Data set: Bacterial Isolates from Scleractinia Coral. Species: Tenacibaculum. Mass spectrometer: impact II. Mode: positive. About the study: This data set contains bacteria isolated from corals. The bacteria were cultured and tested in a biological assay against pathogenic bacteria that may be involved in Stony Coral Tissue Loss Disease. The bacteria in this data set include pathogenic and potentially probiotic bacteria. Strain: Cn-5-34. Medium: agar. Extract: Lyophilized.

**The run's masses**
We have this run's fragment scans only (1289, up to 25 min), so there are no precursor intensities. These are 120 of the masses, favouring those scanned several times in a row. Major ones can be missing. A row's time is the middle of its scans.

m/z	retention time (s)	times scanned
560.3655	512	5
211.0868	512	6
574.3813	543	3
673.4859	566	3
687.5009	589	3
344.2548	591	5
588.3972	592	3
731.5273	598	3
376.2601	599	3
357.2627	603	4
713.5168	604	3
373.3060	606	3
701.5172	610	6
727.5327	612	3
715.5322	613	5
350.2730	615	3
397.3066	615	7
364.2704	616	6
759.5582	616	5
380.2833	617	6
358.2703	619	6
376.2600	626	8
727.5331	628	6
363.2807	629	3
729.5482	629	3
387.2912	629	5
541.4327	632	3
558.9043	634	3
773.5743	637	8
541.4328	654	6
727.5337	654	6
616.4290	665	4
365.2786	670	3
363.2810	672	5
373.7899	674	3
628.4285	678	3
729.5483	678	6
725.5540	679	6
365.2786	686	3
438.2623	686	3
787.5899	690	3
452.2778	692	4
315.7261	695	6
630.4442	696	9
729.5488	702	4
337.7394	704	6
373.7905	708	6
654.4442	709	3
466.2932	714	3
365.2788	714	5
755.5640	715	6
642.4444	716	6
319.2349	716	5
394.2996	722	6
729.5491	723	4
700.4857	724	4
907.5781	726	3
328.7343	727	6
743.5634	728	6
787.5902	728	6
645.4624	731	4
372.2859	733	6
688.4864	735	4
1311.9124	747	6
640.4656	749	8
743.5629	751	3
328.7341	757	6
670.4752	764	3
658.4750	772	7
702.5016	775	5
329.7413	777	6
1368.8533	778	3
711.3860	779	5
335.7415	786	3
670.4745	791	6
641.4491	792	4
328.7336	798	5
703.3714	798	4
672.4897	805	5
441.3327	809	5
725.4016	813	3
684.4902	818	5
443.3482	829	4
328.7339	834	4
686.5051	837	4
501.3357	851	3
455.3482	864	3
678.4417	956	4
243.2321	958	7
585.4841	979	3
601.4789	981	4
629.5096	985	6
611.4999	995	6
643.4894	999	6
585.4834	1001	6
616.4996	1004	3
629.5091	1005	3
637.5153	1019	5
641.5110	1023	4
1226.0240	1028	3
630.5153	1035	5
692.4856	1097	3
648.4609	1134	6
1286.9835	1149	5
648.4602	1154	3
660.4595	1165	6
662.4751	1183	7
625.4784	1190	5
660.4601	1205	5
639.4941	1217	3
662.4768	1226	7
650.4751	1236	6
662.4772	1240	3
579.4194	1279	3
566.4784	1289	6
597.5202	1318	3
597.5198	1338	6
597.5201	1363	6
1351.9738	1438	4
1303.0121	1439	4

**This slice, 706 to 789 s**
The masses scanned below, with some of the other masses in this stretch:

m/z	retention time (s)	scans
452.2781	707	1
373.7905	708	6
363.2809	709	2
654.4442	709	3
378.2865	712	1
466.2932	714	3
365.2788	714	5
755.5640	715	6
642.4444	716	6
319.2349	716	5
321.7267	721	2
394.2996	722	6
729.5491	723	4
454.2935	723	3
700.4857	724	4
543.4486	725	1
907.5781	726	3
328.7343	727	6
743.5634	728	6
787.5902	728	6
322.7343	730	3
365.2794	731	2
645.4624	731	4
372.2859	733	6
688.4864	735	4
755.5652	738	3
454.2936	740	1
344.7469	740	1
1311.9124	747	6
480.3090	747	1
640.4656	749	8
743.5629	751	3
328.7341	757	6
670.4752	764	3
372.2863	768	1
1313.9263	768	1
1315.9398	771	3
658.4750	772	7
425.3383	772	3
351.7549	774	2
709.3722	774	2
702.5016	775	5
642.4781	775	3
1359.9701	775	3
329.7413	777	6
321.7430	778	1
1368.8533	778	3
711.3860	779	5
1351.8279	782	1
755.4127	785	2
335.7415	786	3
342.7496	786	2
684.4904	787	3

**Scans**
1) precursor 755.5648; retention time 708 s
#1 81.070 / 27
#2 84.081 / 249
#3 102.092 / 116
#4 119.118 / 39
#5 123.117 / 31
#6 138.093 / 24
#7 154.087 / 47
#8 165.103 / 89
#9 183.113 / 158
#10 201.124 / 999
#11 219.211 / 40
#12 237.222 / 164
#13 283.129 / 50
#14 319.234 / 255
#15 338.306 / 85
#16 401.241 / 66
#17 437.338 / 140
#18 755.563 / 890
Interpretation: C39H75N6O8+; most likely C39H74N6O8 as [M+H]+. No structure assigned.
Fragment ions: m/z 755.563 precursor | m/z 437.338 C25H45N2O4+ | m/z 338.306 C21H40NO2+ | m/z 319.234 C14H31N4O4+ | m/z 237.222 C16H29O+ | m/z 183.113 C9H15N2O2+ | m/z 102.092 C5H12NO+ | m/z 84.081 C5H10N+
Ranked candidates for C39H74N6O8 [M+H]+: CCCCCCCCCCCCCC=CC(=O)N(O)CCCCCNC(=O)CCC(=O)N(O)CCCCCNC(=O)CCC(=O)N(O)CCCCCN (in silico): 0.11 | something else: 0.89

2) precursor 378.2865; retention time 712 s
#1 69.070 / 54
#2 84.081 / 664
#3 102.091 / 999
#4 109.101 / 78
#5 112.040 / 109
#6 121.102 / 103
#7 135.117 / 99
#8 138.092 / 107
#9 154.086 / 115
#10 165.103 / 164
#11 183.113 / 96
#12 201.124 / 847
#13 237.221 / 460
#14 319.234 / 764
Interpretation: By mass alone: 154.086 C8H12NO2+, 138.092 C8H12NO+, 135.117 C10H15+, 121.102 C9H13+, 112.040 C5H6NO2+, 109.101 C8H13+, 84.081 C5H10N+, 69.070 C5H9+. Possible markers: 84.081 (lysine or pipecolate immonium).

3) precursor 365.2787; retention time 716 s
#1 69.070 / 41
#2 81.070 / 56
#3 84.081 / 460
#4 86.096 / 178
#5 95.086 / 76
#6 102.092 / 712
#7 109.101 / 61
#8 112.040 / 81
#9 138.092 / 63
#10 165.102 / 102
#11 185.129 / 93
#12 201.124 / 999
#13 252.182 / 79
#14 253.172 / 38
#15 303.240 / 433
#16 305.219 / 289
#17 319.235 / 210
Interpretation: Ranked ion formulas (unconfirmed): C21H37N2O3+, score 0.38. By mass alone: 138.092 C8H12NO+, 112.040 C5H6NO2+, 109.101 C8H13+, 102.092 C5H12NO+, 95.086 C7H11+, 86.096 C5H12N+, 84.081 C5H10N+, 81.070 C6H9+. Possible markers: 86.096 (leucine or isoleucine immonium), 84.081 (lysine or pipecolate immonium).

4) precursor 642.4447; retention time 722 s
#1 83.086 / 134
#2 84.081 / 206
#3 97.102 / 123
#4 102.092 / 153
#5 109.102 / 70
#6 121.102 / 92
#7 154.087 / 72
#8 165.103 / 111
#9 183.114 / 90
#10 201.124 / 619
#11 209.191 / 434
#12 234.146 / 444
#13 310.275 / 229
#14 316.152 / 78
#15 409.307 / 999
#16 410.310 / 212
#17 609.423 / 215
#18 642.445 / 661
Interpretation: C32H60N5O8+; most likely C32H59N5O8 as [M+H]+. No structure assigned.
Fragment ions: m/z 642.445 precursor | m/z 409.307 C23H41N2O4+ | m/z 310.275 C19H36NO2+ | m/z 234.146 C9H20N3O4+ | m/z 209.191 C14H25O+ | m/z 183.114 C9H15N2O2+ | m/z 154.087 C8H12NO2+ | m/z 121.102 C9H13+ | m/z 109.102 C8H13+ | m/z 102.092 C5H12NO+ | m/z 97.102 C7H13+ | m/z 84.081 C5H10N+ | m/z 83.086 C6H11+
Ranked candidates for C32H59N5O8 [M+H]+: CC(C)CCCCCCCCC=CC(=O)N(O)CCCCCNC(=O)CCC(=O)N(O)CCCCCNC(=O)CCC(=O)NO (in silico): 0.08 | CCCCCCCCCCCC=CC(=O)N(O)CCCCCNC(=O)CCC(=O)N(O)CCCCCNC(=O)CCC(=O)NO (in silico): 0.05 | something else: 0.87

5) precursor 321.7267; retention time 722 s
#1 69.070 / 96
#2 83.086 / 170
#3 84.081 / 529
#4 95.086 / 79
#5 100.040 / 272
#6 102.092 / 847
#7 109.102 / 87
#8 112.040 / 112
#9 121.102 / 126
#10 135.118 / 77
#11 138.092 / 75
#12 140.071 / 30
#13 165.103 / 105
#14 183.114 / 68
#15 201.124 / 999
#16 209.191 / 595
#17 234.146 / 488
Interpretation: By mass alone: 121.102 C9H13+, 112.040 C5H6NO2+, 109.102 C8H13+, 102.092 C5H12NO+, 100.040 C4H6NO2+, 95.086 C7H11+, 84.081 C5H10N+, 83.086 C6H11+, 69.070 C5H9+. Possible markers: 84.081 (lysine or pipecolate immonium).

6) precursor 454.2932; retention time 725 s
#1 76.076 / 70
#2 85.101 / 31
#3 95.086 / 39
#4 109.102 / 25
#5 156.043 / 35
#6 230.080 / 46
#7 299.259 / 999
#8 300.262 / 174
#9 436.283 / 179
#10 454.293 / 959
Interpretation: Composition C21H45NO7P+; not identified further. Class: Glycerophospholipids.
Fragment ions: m/z 454.293 precursor | m/z 436.283 C21H43NO6P+ (H2O lost) | m/z 299.259 C18H35O3+ | m/z 76.076 C3H10NO+

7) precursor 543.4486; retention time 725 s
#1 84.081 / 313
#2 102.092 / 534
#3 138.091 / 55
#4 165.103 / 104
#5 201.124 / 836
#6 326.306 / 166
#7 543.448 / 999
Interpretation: C29H59N4O5+; most likely C29H58N4O5 as [M+H]+. No structure assigned. Class: Fatty Acyls.
Fragment ions: m/z 543.448 precursor | m/z 326.306 C20H40NO2+ | m/z 138.091 C8H12NO+ | m/z 102.092 C5H12NO+ | m/z 84.081 C5H10N+
Ranked candidates for C29H58N4O5 [M+H]+: CC(C)CCCCCCCCCCCC(=O)N(O)CCCCCNC(=O)CCC(=O)N(O)CCCCCN (in silico): 0.16 | CCCCCCCCCCCCCCC(=O)N(O)CCCCCNC(=O)CCC(=O)N(O)CCCCCN (in silico): 0.03 | something else: 0.81

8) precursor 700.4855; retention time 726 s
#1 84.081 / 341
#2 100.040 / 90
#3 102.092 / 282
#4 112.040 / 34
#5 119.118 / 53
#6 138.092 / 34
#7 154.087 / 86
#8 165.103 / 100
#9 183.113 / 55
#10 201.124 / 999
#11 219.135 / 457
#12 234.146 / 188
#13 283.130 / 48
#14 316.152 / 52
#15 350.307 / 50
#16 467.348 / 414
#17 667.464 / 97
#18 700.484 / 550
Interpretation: C35H66N5O9+; most likely C35H65N5O9 as [M+H]+. No structure assigned. Class: Fatty Acyls.
Fragment ions: m/z 700.484 precursor | m/z 467.348 C26H47N2O5+ | m/z 350.307 C22H40NO2+ | m/z 283.130 C13H19N2O5+ | m/z 234.146 C9H20N3O4+ | m/z 219.135 C9H19N2O4+ | m/z 183.113 C9H15N2O2+ | m/z 154.087 C8H12NO2+ | m/z 119.118 C5H15N2O+ | m/z 102.092 C5H12NO+ | m/z 100.040 C4H6NO2+ | m/z 84.081 C5H10N+

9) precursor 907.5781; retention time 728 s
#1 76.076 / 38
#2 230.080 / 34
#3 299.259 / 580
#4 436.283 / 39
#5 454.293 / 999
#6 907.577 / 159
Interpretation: Composition C42H89N2O14P2+; not identified further. Class: Glycerophospholipids.
Fragment ions: m/z 907.577 precursor | m/z 299.259 C18H35O3+

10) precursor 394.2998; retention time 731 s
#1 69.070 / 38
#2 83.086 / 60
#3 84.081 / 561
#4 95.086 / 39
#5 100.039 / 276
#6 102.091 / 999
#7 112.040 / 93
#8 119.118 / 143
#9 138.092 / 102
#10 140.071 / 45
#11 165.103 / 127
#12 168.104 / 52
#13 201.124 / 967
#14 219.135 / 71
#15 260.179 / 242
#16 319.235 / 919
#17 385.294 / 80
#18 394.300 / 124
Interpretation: By mass alone: 138.092 C8H12NO+, 119.118 C5H15N2O+, 112.040 C5H6NO2+, 100.039 C4H6NO2+, 84.081 C5H10N+, 83.086 C6H11+. Possible markers: 84.081 (lysine or pipecolate immonium).

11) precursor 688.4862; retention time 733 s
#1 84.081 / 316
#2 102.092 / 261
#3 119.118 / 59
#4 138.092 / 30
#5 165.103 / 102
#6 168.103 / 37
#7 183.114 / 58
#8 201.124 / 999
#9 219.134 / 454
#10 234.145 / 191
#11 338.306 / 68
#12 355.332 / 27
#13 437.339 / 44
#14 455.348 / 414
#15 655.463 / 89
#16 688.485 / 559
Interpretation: C34H66N5O9+; most likely C34H65N5O9 as [M+H]+. No structure assigned. Class: Fatty Acyls.
Fragment ions: m/z 688.485 precursor | m/z 455.348 C25H47N2O5+ | m/z 437.339 C25H45N2O4+ | m/z 338.306 C21H40NO2+ | m/z 234.145 C9H20N3O4+ | m/z 219.134 C9H19N2O4+ | m/z 183.114 C9H15N2O2+ | m/z 119.118 C5H15N2O+ | m/z 102.092 C5H12NO+ | m/z 84.081 C5H10N+
Ranked candidates for C34H65N5O9 [M+H]+: O=C(CCC(=O)NCCCCCN(O)C(=O)CCC(=O)NCCCCCN(O)C(=O)CCCCCCCCCCCCCCCO)NO (in silico): 0.11 | something else: 0.89

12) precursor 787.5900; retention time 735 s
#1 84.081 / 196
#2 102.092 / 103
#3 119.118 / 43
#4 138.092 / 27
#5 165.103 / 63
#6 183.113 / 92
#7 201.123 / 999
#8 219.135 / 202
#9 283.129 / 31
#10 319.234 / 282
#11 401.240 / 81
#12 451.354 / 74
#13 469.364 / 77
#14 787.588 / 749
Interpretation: By mass alone: 102.092 C5H12NO+, 84.081 C5H10N+. Possible markers: 84.081 (lysine or pipecolate immonium).

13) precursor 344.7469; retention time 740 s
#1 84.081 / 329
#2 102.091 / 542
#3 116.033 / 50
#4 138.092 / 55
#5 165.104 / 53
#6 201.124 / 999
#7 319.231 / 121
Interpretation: By mass alone: 138.092 C8H12NO+, 84.081 C5H10N+. Possible markers: 84.081 (lysine or pipecolate immonium).

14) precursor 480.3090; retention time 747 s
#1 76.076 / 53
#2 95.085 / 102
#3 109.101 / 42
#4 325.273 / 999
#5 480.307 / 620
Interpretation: Composition C23H47NO7P+; not identified further. Class: Glycerophospholipids.
Fragment ions: m/z 480.307 precursor | m/z 325.273 C20H37O3+ | m/z 109.101 C8H13+ | m/z 95.085 C7H11+ | m/z 76.076 C3H10NO+

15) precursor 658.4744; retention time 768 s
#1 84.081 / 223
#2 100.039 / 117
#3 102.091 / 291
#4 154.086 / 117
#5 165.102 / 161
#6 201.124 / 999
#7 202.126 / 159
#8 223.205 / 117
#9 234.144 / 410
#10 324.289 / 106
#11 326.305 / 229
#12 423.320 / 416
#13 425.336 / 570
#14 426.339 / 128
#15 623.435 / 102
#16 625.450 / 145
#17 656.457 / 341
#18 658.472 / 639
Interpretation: [M+H]+ of C33H63N5O8; a weak lead is Tenacibactin M, CC(C)CCCCCCCCCCCC(=O)N(O)CCCCCNC(=O)CCC(=O)N(O)CCCCCNC(=O)CCC(=O)NO or something close to it. Class: Fatty Acyls.
Fragment ions: m/z 658.472 precursor | m/z 623.435 C33H59N4O7+ (H2O + NH3 lost) | m/z 423.320 C24H43N2O4+ | m/z 326.305 C20H40NO2+ | m/z 324.289 C20H38NO2+ | m/z 234.144 C9H20N3O4+ | m/z 223.205 C15H27O+ | m/z 154.086 C8H12NO2+ | m/z 102.091 C5H12NO+ | m/z 100.039 C4H6NO2+ | m/z 84.081 C5H10N+
Ranked candidates for C33H63N5O8 [M+H]+: Tenacibactin M, CC(C)CCCCCCCCCCCC(=O)N(O)CCCCCNC(=O)CCC(=O)N(O)CCCCCNC(=O)CCC(=O)NO: 0.35 | something else: 0.65

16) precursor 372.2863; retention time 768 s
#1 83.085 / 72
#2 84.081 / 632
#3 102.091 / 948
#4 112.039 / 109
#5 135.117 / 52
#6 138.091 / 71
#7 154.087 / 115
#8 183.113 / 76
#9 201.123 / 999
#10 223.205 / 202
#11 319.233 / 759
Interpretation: Ion formula probably C19H38N3O4+.
Fragment ions: m/z 223.205 C15H27O+ | m/z 183.113 C9H15N2O2+ | m/z 154.087 C8H12NO2+ | m/z 138.091 C8H12NO+ | m/z 135.117 C10H15+ | m/z 112.039 C5H6NO2+ | m/z 102.091 C5H12NO+ | m/z 84.081 C5H10N+ | m/z 83.085 C6H11+

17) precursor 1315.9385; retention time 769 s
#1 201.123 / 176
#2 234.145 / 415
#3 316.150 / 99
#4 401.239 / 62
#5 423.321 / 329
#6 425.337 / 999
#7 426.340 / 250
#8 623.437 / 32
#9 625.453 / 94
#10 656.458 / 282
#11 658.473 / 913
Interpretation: Appears at about the same time as scan 15, and together they fit one molecule, C33H63N5O8, as [M+H]+ there and [2M+H]+ here. That would make the ion C66H127N10O16+.

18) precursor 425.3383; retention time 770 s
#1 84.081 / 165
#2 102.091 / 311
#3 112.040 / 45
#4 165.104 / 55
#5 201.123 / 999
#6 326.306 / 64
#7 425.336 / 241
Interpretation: Ion formula probably C24H45N2O4+.
Fragment ions: m/z 425.336 precursor | m/z 326.306 C20H40NO2+ (C4H5NO2 lost) | m/z 112.040 C5H6NO2+ | m/z 102.091 C5H12NO+ | m/z 84.081 C5H10N+

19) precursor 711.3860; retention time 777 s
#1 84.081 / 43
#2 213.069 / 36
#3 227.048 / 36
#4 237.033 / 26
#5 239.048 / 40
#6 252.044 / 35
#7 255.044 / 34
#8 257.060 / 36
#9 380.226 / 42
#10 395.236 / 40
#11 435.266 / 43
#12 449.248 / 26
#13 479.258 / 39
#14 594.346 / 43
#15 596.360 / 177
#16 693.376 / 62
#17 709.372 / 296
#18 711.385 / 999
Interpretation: Ranked ion formulas (unconfirmed): C39H55N2O10+, score 0.17. Mass differences fit H2O to 693.376. By mass alone: 84.081 C5H10N+.

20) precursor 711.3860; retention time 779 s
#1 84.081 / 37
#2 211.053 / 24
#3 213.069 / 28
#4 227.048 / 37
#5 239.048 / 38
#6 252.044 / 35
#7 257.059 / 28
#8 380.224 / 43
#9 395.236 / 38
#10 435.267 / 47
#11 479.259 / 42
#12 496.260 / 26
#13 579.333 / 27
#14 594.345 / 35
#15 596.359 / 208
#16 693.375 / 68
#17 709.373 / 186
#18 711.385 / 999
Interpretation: Ranked ion formulas (unconfirmed): C39H55N2O10+, score 0.16. Mass differences fit H2O to 693.375. By mass alone: 84.081 C5H10N+. Possible markers: 84.081 (lysine or pipecolate immonium).

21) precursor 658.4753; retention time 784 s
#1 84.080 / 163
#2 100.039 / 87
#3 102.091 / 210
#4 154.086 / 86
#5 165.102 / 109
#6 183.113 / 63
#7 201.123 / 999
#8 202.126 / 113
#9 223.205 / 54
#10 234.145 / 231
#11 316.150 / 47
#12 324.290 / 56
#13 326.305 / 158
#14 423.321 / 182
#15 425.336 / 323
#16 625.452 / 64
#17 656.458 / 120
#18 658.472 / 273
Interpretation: [M+H]+ of C33H63N5O8; a weak lead is Tenacibactin M, CC(C)CCCCCCCCCCCC(=O)N(O)CCCCCNC(=O)CCC(=O)N(O)CCCCCNC(=O)CCC(=O)NO or something close to it. Class: Fatty Acyls.
Fragment ions: m/z 658.472 precursor | m/z 425.336 C24H45N2O4+ | m/z 423.321 C24H43N2O4+ | m/z 326.305 C20H40NO2+ | m/z 324.290 C20H38NO2+ | m/z 316.150 C13H22N3O6+ | m/z 234.145 C9H20N3O4+ | m/z 223.205 C15H27O+ | m/z 183.113 C9H15N2O2+ | m/z 154.086 C8H12NO2+ | m/z 102.091 C5H12NO+ | m/z 100.039 C4H6NO2+ | m/z 84.080 C5H10N+
Ranked candidates for C33H63N5O8 [M+H]+: Tenacibactin M, CC(C)CCCCCCCCCCCC(=O)N(O)CCCCCNC(=O)CCC(=O)N(O)CCCCCNC(=O)CCC(=O)NO: 0.35 | something else: 0.65

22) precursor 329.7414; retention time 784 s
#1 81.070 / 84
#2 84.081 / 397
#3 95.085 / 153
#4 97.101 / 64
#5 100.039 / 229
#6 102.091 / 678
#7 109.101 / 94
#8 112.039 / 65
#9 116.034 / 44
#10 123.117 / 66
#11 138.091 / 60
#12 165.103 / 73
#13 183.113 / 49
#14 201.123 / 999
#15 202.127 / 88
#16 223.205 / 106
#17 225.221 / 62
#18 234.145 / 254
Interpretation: By mass alone: 123.117 C9H15+, 112.039 C5H6NO2+, 109.101 C8H13+, 100.039 C4H6NO2+, 97.101 C7H13+, 95.085 C7H11+, 84.081 C5H10N+, 81.070 C6H9+. Possible markers: 84.081 (lysine or pipecolate immonium).

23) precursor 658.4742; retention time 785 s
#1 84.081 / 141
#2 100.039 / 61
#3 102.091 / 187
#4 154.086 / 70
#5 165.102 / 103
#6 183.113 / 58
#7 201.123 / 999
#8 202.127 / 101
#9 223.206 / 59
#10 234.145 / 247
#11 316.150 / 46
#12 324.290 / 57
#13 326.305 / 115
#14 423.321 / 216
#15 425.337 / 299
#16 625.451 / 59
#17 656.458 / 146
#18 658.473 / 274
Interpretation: [M+H]+ of C33H63N5O8; a weak lead is Tenacibactin M, CC(C)CCCCCCCCCCCC(=O)N(O)CCCCCNC(=O)CCC(=O)N(O)CCCCCNC(=O)CCC(=O)NO or something close to it. Class: Fatty Acyls.
Fragment ions: m/z 658.473 precursor | m/z 425.337 C24H45N2O4+ | m/z 423.321 C24H43N2O4+ | m/z 326.305 C20H40NO2+ | m/z 324.290 C20H38NO2+ | m/z 316.150 C13H22N3O6+ | m/z 234.145 C9H20N3O4+ | m/z 223.206 C15H27O+ | m/z 183.113 C9H15N2O2+ | m/z 154.086 C8H12NO2+ | m/z 102.091 C5H12NO+ | m/z 100.039 C4H6NO2+ | m/z 84.081 C5H10N+
Ranked candidates for C33H63N5O8 [M+H]+: Tenacibactin M, CC(C)CCCCCCCCCCCC(=O)N(O)CCCCCNC(=O)CCC(=O)N(O)CCCCCNC(=O)CCC(=O)NO: 0.35 | something else: 0.65

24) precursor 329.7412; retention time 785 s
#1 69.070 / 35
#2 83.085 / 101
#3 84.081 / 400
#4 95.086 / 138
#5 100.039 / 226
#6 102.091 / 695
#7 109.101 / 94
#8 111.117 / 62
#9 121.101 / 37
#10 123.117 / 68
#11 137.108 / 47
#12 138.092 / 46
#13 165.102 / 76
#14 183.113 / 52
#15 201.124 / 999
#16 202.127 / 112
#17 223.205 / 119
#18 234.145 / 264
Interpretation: By mass alone: 123.117 C9H15+, 111.117 C8H15+, 109.101 C8H13+, 100.039 C4H6NO2+, 95.086 C7H11+, 84.081 C5H10N+, 83.085 C6H11+. Possible markers: 84.081 (lysine or pipecolate immonium).

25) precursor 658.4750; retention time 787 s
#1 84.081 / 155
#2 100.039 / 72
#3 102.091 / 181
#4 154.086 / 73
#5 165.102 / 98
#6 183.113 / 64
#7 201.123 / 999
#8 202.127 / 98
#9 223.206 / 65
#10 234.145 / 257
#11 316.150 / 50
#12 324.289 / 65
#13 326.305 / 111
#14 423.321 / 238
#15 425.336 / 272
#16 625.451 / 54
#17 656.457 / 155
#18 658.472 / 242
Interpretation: [M+H]+ of C33H63N5O8; a weak lead is Tenacibactin M, CC(C)CCCCCCCCCCCC(=O)N(O)CCCCCNC(=O)CCC(=O)N(O)CCCCCNC(=O)CCC(=O)NO or something close to it. Class: Fatty Acyls.
Fragment ions: m/z 658.472 precursor | m/z 425.336 C24H45N2O4+ | m/z 423.321 C24H43N2O4+ | m/z 326.305 C20H40NO2+ | m/z 324.289 C20H38NO2+ | m/z 316.150 C13H22N3O6+ | m/z 234.145 C9H20N3O4+ | m/z 223.206 C15H27O+ | m/z 183.113 C9H15N2O2+ | m/z 154.086 C8H12NO2+ | m/z 102.091 C5H12NO+ | m/z 100.039 C4H6NO2+ | m/z 84.081 C5H10N+
Ranked candidates for C33H63N5O8 [M+H]+: Tenacibactin M, CC(C)CCCCCCCCCCCC(=O)N(O)CCCCCNC(=O)CCC(=O)N(O)CCCCCNC(=O)CCC(=O)NO: 0.35 | something else: 0.65

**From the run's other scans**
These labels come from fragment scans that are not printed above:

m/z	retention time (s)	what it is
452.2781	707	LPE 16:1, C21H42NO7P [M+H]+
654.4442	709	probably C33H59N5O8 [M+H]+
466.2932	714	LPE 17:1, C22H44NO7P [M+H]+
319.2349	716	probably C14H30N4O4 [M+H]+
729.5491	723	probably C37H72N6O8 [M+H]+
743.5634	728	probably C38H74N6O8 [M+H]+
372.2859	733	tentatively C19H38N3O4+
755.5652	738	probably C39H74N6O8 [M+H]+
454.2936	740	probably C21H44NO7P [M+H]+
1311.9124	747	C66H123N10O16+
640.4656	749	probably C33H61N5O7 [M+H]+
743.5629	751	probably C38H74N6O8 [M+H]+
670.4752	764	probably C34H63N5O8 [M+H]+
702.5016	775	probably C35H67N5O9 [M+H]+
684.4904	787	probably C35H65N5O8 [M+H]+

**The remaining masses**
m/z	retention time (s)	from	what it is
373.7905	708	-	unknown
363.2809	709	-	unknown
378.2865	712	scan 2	unknown
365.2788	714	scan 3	unknown
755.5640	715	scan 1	probably C39H74N6O8 [M+H]+
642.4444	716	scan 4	probably C32H59N5O8 [M+H]+
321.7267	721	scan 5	unknown
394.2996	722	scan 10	unknown
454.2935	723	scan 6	C21H45NO7P+
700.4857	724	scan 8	probably C35H65N5O9 [M+H]+
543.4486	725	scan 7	probably C29H58N4O5 [M+H]+
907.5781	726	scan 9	C42H89N2O14P2+
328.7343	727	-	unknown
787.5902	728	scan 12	unknown
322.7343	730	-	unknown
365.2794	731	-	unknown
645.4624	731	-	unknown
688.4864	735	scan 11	probably C34H65N5O9 [M+H]+
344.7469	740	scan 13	unknown
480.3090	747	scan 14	C23H47NO7P+
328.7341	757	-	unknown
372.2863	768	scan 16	tentatively C19H38N3O4+
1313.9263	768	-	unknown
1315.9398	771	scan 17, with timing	probably [2M+H]+ of the molecule that gives 658.4750 (tentatively Tenacibactin M or an isomer)
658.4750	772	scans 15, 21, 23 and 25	tentatively Tenacibactin M or an isomer, C33H63N5O8 [M+H]+
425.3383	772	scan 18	tentatively C24H45N2O4+
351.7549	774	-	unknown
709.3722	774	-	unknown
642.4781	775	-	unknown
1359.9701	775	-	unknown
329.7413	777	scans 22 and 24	unknown
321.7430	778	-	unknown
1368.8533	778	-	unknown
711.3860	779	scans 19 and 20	unknown
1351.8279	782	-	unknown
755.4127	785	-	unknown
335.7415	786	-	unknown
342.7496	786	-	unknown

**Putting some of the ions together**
- At 772 s, 2 masses probably come from one molecule, tentatively Tenacibactin M or an isomer (C33H63N5O8): 658.4750 [M+H]+ and 1315.9398 [2M+H]+.